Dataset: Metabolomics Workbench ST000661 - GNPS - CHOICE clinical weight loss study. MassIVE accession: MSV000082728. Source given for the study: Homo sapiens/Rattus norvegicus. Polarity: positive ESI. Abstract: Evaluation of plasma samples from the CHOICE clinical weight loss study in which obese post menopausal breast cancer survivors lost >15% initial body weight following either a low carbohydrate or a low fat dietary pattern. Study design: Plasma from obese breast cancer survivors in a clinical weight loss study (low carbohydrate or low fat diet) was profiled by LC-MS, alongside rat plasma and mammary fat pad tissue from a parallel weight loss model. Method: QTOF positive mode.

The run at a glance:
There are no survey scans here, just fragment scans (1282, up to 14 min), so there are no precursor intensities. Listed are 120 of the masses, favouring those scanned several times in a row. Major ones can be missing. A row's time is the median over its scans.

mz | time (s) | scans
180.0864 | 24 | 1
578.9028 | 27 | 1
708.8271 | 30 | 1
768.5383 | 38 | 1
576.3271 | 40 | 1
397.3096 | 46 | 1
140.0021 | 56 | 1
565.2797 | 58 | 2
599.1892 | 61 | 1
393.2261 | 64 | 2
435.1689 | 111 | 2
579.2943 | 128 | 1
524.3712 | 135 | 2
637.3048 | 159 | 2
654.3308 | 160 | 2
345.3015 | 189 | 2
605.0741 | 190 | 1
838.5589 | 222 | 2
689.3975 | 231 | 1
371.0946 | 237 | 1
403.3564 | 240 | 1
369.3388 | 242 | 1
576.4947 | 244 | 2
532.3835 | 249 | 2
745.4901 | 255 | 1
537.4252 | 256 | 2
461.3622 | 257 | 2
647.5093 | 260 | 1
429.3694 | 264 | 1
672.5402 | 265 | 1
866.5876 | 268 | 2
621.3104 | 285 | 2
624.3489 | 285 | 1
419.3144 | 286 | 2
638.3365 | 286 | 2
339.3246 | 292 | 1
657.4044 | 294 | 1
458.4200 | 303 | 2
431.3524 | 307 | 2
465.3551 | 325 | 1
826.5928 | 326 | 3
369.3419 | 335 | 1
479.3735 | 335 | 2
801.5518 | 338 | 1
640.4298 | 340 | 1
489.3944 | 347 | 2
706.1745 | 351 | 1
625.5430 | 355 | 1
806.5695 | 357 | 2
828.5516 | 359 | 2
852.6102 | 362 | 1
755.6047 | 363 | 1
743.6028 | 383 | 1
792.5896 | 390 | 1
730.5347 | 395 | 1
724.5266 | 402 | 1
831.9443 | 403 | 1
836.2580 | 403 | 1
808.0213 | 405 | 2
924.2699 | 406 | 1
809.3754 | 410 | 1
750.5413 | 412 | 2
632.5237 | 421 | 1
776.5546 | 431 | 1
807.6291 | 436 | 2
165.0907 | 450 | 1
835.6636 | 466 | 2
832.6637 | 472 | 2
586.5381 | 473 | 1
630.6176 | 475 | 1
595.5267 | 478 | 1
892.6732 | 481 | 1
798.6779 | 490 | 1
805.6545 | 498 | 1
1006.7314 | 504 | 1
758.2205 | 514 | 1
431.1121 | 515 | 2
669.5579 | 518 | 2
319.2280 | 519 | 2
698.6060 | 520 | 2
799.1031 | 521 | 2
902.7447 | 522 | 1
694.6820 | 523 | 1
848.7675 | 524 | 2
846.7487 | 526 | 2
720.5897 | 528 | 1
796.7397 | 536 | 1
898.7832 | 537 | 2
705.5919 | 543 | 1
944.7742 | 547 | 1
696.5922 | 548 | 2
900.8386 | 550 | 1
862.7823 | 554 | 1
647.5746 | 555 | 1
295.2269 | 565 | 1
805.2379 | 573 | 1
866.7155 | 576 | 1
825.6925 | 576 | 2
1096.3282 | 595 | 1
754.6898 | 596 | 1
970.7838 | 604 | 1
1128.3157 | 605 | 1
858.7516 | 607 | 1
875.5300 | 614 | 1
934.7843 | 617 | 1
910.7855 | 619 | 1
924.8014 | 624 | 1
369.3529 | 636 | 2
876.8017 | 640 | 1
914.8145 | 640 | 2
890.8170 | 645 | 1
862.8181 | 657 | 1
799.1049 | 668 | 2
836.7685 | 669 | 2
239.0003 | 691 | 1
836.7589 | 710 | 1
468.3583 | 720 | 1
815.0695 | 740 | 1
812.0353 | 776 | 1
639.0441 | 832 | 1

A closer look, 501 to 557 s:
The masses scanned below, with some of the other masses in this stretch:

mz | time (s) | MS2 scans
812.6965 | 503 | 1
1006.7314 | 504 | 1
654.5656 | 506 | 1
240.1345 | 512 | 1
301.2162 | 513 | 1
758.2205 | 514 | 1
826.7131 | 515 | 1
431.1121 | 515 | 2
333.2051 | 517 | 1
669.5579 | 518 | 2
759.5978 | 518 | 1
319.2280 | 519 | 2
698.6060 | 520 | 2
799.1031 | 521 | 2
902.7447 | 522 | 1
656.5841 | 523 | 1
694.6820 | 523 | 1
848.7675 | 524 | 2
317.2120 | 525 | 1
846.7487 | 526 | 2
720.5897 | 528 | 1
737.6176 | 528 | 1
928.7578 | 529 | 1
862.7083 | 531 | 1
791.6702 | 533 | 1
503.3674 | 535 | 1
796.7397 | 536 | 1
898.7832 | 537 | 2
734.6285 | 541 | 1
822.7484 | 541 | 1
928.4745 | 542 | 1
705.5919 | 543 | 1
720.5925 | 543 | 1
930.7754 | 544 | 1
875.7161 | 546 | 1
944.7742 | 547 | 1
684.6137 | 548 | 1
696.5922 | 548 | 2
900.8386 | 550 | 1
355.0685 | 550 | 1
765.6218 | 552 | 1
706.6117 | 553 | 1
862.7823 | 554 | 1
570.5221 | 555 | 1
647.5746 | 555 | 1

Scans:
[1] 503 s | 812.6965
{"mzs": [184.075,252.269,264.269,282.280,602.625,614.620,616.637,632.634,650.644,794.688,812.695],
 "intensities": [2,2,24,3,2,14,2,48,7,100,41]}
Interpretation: Composition C48H94NO8+; not identified further. (p = 1.00). Likely class: Sphingolipids.
Peak assignments:
264.269 = C18H34N+
632.634 = C42H82NO2+
650.644 = C42H84NO3+
794.688 = C48H92NO7+ (loss of H2O)
812.695 = C48H94NO8+ precursor

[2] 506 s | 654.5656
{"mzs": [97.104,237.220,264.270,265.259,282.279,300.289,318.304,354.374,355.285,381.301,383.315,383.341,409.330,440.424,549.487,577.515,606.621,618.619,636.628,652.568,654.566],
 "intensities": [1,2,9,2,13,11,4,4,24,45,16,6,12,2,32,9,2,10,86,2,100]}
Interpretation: Tentative composition C39H76NO6+. (p = 0.83). Likely class: Glycerolipids.
Peak assignments:
264.270 = C18H34N+
282.279 = C18H36NO+
300.289 = C18H38NO2+
354.374 = C23H48NO+
355.285 = C21H39O4+
381.301 = C23H41O4+
383.315 = C23H43O4+
409.330 = C25H45O4+
549.487 = C35H65O4+
654.566 = C39H76NO6+ precursor

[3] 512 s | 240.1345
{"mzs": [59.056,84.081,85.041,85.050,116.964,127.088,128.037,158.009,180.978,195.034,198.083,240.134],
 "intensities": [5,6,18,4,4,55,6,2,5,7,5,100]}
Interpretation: By mass alone: 127.088 C6H11N2O+, 84.081 C5H10N+.

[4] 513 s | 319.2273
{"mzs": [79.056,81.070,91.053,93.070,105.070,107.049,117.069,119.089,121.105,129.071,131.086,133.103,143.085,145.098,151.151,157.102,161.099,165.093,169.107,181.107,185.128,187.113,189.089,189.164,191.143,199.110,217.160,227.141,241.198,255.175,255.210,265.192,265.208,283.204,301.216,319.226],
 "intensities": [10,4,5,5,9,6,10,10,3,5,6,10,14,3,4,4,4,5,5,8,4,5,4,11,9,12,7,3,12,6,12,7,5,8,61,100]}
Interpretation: Composition C20H31O3+; not identified further. (p = 1.00).
Peak assignments:
81.070 = C6H9+
91.053 = C7H7+
93.070 = C7H9+
105.070 = C8H9+
107.049 = C7H7O+
117.069 = C9H9+
129.071 = C10H9+
131.086 = C10H11+
133.103 = C10H13+
143.085 = C11H11+
157.102 = C12H13+
187.113 = C13H15O+
189.164 = C14H21+
191.143 = C13H19O+
217.160 = C15H21O+
255.175 = C18H23O+
255.210 = C19H27+ (loss of CH2O2 + H2O)
301.216 = C20H29O2+ (loss of H2O)
319.226 = C20H31O3+ precursor

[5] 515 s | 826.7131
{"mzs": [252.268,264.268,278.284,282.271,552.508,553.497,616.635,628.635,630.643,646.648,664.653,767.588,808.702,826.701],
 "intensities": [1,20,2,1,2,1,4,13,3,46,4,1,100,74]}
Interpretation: Likely formula C49H95NO8 ([M+H]+, ion C49H96NO8+). (p = 0.99).
Peak assignments:
264.268 = C18H34N+
646.648 = C43H84NO2+
808.702 = C49H94NO7+ (loss of H2O)

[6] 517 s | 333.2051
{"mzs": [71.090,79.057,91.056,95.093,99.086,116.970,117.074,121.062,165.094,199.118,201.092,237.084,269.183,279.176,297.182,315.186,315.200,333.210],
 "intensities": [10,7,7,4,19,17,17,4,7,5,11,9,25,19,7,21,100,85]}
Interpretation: Tentative composition C20H29O4+. This spectrum alone may not be enough to confirm it. Much of the strong signal is not assigned to this ion.

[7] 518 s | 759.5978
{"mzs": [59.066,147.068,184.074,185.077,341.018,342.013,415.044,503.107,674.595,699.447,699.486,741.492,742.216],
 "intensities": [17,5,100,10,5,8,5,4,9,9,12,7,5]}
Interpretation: Candidate ion formulas, none certain: C42H84N2O7P+, score 0.10.

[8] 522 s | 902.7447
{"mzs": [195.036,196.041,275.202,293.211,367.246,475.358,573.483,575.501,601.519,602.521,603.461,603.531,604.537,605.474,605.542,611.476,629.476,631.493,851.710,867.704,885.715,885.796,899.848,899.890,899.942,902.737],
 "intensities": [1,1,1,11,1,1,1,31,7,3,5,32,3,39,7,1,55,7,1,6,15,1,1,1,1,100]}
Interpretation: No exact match. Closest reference: TG 52:5 ([M+NH4]+ 870.7545), shifted by +31.9898 (+O2). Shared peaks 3, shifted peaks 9. Ion C55H100NO8+, neutral C55H96O8. Most simply two more oxygens, position undetermined. The formula is firmer than the structure.
Peak assignments:
275.202 = C18H27O2+
293.211 = C18H29O3+
367.246 = C21H35O5+
575.501 = C37H67O4+
601.519 = C39H69O4+
603.461 = C37H63O6+
629.476 = C39H65O6+
885.715 = C55H97O8+ (loss of NH3)
902.737 = C55H100NO8+ precursor

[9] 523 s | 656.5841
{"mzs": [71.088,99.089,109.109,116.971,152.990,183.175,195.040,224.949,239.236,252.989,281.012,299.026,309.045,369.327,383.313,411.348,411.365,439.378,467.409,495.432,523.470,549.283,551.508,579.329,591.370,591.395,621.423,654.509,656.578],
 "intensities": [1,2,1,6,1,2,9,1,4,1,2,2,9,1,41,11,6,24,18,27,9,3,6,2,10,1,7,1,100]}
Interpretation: Formula only (level 4): ion C39H78NO6+; adduct uncertain.
Peak assignments:
183.175 = C12H23O+
239.236 = C16H31O+
411.348 = C25H47O4+
439.378 = C27H51O4+
467.409 = C29H55O4+
523.470 = C33H63O4+
656.578 = C39H78NO6+ precursor

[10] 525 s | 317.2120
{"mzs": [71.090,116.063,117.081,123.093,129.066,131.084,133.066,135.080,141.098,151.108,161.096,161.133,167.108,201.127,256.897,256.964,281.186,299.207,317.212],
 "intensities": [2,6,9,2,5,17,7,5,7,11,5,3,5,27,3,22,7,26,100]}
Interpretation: Tentative composition C20H29O3+.

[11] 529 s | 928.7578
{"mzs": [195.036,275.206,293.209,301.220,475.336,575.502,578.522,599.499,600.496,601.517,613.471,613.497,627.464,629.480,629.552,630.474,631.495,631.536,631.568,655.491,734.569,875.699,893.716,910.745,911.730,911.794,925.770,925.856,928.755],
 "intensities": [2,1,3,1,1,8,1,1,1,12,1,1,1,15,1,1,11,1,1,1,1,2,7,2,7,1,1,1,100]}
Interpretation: Likely formula C57H98O8 ([M+NH4]+, ion C57H102NO8+). (p = 0.91).
Peak assignments:
475.336 = C36H43+
575.502 = C37H67O4+
601.517 = C39H69O4+
613.471 = C35H65O8+
627.464 = C39H63O6+
629.480 = C39H65O6+
629.552 = C41H73O4+
631.495 = C39H67O6+
631.536 = C40H71O5+
631.568 = C41H75O4+
655.491 = C41H67O6+
910.745 = C57H100NO7+ (loss of H2O)
911.730 = C57H99O8+ (loss of NH3)
928.755 = C57H102NO8+ precursor

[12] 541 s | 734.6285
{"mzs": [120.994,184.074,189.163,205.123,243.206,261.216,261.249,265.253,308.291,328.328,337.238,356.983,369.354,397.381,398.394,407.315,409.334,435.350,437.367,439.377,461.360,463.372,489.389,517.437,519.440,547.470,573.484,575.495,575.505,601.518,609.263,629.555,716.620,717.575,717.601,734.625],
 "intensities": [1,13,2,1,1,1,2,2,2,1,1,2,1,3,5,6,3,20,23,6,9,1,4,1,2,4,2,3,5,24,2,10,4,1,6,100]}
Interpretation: Level 4: C45H84NO6+.
Peak assignments:
189.163 = C14H21+
265.253 = C18H33O+
337.238 = C20H33O4+
369.354 = C27H45+
397.381 = C29H49+
398.394 = C29H50+•
407.315 = C25H43O4+
409.334 = C25H45O4+
435.350 = C27H47O4+
437.367 = C27H49O4+
439.377 = C27H51O4+
519.440 = C33H59O4+
547.470 = C35H63O4+
575.495 = C36H65NO4+•
575.505 = C37H67O4+
601.518 = C39H69O4+
716.620 = C45H82NO5+ (loss of H2O)
717.601 = C45H81O6+ (loss of NH3)
734.625 = C45H84NO6+ precursor

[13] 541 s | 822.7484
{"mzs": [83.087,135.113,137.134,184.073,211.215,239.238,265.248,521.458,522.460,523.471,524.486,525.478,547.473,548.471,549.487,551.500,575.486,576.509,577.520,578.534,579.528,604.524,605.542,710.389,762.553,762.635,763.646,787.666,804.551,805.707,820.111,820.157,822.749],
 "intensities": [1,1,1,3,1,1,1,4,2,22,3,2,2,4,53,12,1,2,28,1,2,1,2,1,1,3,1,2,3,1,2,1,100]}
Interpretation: [M+NH4]+ of C51H96O6. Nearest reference: TG 48:1; the fit is partial.
Peak assignments:
137.134 = C10H17+
239.238 = C16H31O+
521.458 = C33H61O4+
523.471 = C33H63O4+
549.487 = C35H65O4+
577.520 = C37H69O4+
822.749 = C51H100NO6+ precursor

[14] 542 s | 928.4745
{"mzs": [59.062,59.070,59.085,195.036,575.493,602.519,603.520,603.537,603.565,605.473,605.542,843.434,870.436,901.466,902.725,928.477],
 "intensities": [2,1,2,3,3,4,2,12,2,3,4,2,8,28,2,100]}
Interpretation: Neutral losses: HCN to 901.466. By mass alone: 59.085 C4H11+.

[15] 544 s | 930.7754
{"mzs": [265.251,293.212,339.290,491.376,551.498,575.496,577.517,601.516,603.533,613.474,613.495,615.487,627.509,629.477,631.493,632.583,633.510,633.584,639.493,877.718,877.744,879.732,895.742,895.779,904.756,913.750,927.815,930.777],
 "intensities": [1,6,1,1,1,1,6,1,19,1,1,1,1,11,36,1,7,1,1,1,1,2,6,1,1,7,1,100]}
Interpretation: Tentative composition C57H104NO8+.
Peak assignments:
293.212 = C18H29O3+
577.517 = C37H69O4+
603.533 = C39H71O4+
629.477 = C39H65O6+
631.493 = C39H67O6+
633.510 = C39H69O6+
895.742 = C57H99O7+ (loss of H2O + NH3)
913.750 = C57H101O8+ (loss of NH3)
930.777 = C57H104NO8+ precursor

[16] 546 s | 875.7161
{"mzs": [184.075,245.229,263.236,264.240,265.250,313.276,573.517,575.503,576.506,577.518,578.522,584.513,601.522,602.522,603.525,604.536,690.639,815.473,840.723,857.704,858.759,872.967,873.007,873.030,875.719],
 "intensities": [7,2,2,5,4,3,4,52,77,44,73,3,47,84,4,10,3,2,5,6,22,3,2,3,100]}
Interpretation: Tentative composition C55H96NaO6+.
Peak assignments:
265.250 = C16H34NaO+
857.704 = C55H94NaO5+ (loss of H2O)
875.719 = C55H96NaO6+ precursor

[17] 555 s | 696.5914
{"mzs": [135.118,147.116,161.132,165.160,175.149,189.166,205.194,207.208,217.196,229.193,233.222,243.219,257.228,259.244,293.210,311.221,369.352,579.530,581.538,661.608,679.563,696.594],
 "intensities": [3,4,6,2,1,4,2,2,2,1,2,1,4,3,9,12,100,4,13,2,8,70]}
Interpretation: Likely formula C45H74O4 ([M+NH4]+, ion C45H78NO4+). (p = 0.98).
Peak assignments:
147.116 = C11H15+
161.132 = C12H17+
293.210 = C18H29O3+
311.221 = C18H31O4+
369.352 = C27H45+
679.563 = C45H75O4+ (loss of NH3)
696.594 = C45H78NO4+ precursor

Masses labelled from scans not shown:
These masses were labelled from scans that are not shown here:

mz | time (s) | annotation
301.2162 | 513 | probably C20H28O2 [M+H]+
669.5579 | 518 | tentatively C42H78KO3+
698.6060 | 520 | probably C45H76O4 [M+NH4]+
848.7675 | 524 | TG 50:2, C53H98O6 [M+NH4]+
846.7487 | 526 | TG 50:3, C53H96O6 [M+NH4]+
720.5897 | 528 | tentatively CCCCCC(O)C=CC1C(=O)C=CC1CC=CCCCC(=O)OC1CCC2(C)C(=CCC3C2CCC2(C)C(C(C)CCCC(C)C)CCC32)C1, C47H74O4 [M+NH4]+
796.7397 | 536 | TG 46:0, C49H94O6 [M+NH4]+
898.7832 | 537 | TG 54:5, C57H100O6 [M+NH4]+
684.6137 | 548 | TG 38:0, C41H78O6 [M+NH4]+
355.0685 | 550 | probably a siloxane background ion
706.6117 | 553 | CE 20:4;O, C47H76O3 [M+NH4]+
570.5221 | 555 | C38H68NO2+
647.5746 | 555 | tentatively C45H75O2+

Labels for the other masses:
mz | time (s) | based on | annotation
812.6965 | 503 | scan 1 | C48H94NO8+
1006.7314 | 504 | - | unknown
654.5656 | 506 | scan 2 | tentatively C39H76NO6+
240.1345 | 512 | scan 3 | unknown
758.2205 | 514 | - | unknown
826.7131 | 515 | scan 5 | probably C49H95NO8 [M+H]+
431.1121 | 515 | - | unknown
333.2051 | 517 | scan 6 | tentatively C20H29O4+ (the spectrum may be mixed)
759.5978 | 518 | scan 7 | unknown
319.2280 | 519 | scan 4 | C20H31O3+
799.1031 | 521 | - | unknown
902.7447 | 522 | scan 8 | probably C55H96O8 [M+NH4]+
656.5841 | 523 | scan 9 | C39H78NO6+
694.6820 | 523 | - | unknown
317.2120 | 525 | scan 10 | tentatively C20H29O3+
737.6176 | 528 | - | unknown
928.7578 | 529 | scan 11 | probably C57H98O8 [M+NH4]+
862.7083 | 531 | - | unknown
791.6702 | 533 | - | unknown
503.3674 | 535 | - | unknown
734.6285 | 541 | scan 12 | C45H84NO6+
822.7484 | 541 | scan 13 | tentatively TG 48:1 or an isomer, C51H96O6 [M+NH4]+
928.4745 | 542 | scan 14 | unknown
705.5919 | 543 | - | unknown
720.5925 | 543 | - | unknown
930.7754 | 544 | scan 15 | tentatively C57H104NO8+
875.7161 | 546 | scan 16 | tentatively C55H96NaO6+
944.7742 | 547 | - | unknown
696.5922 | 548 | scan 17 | probably C45H74O4 [M+NH4]+
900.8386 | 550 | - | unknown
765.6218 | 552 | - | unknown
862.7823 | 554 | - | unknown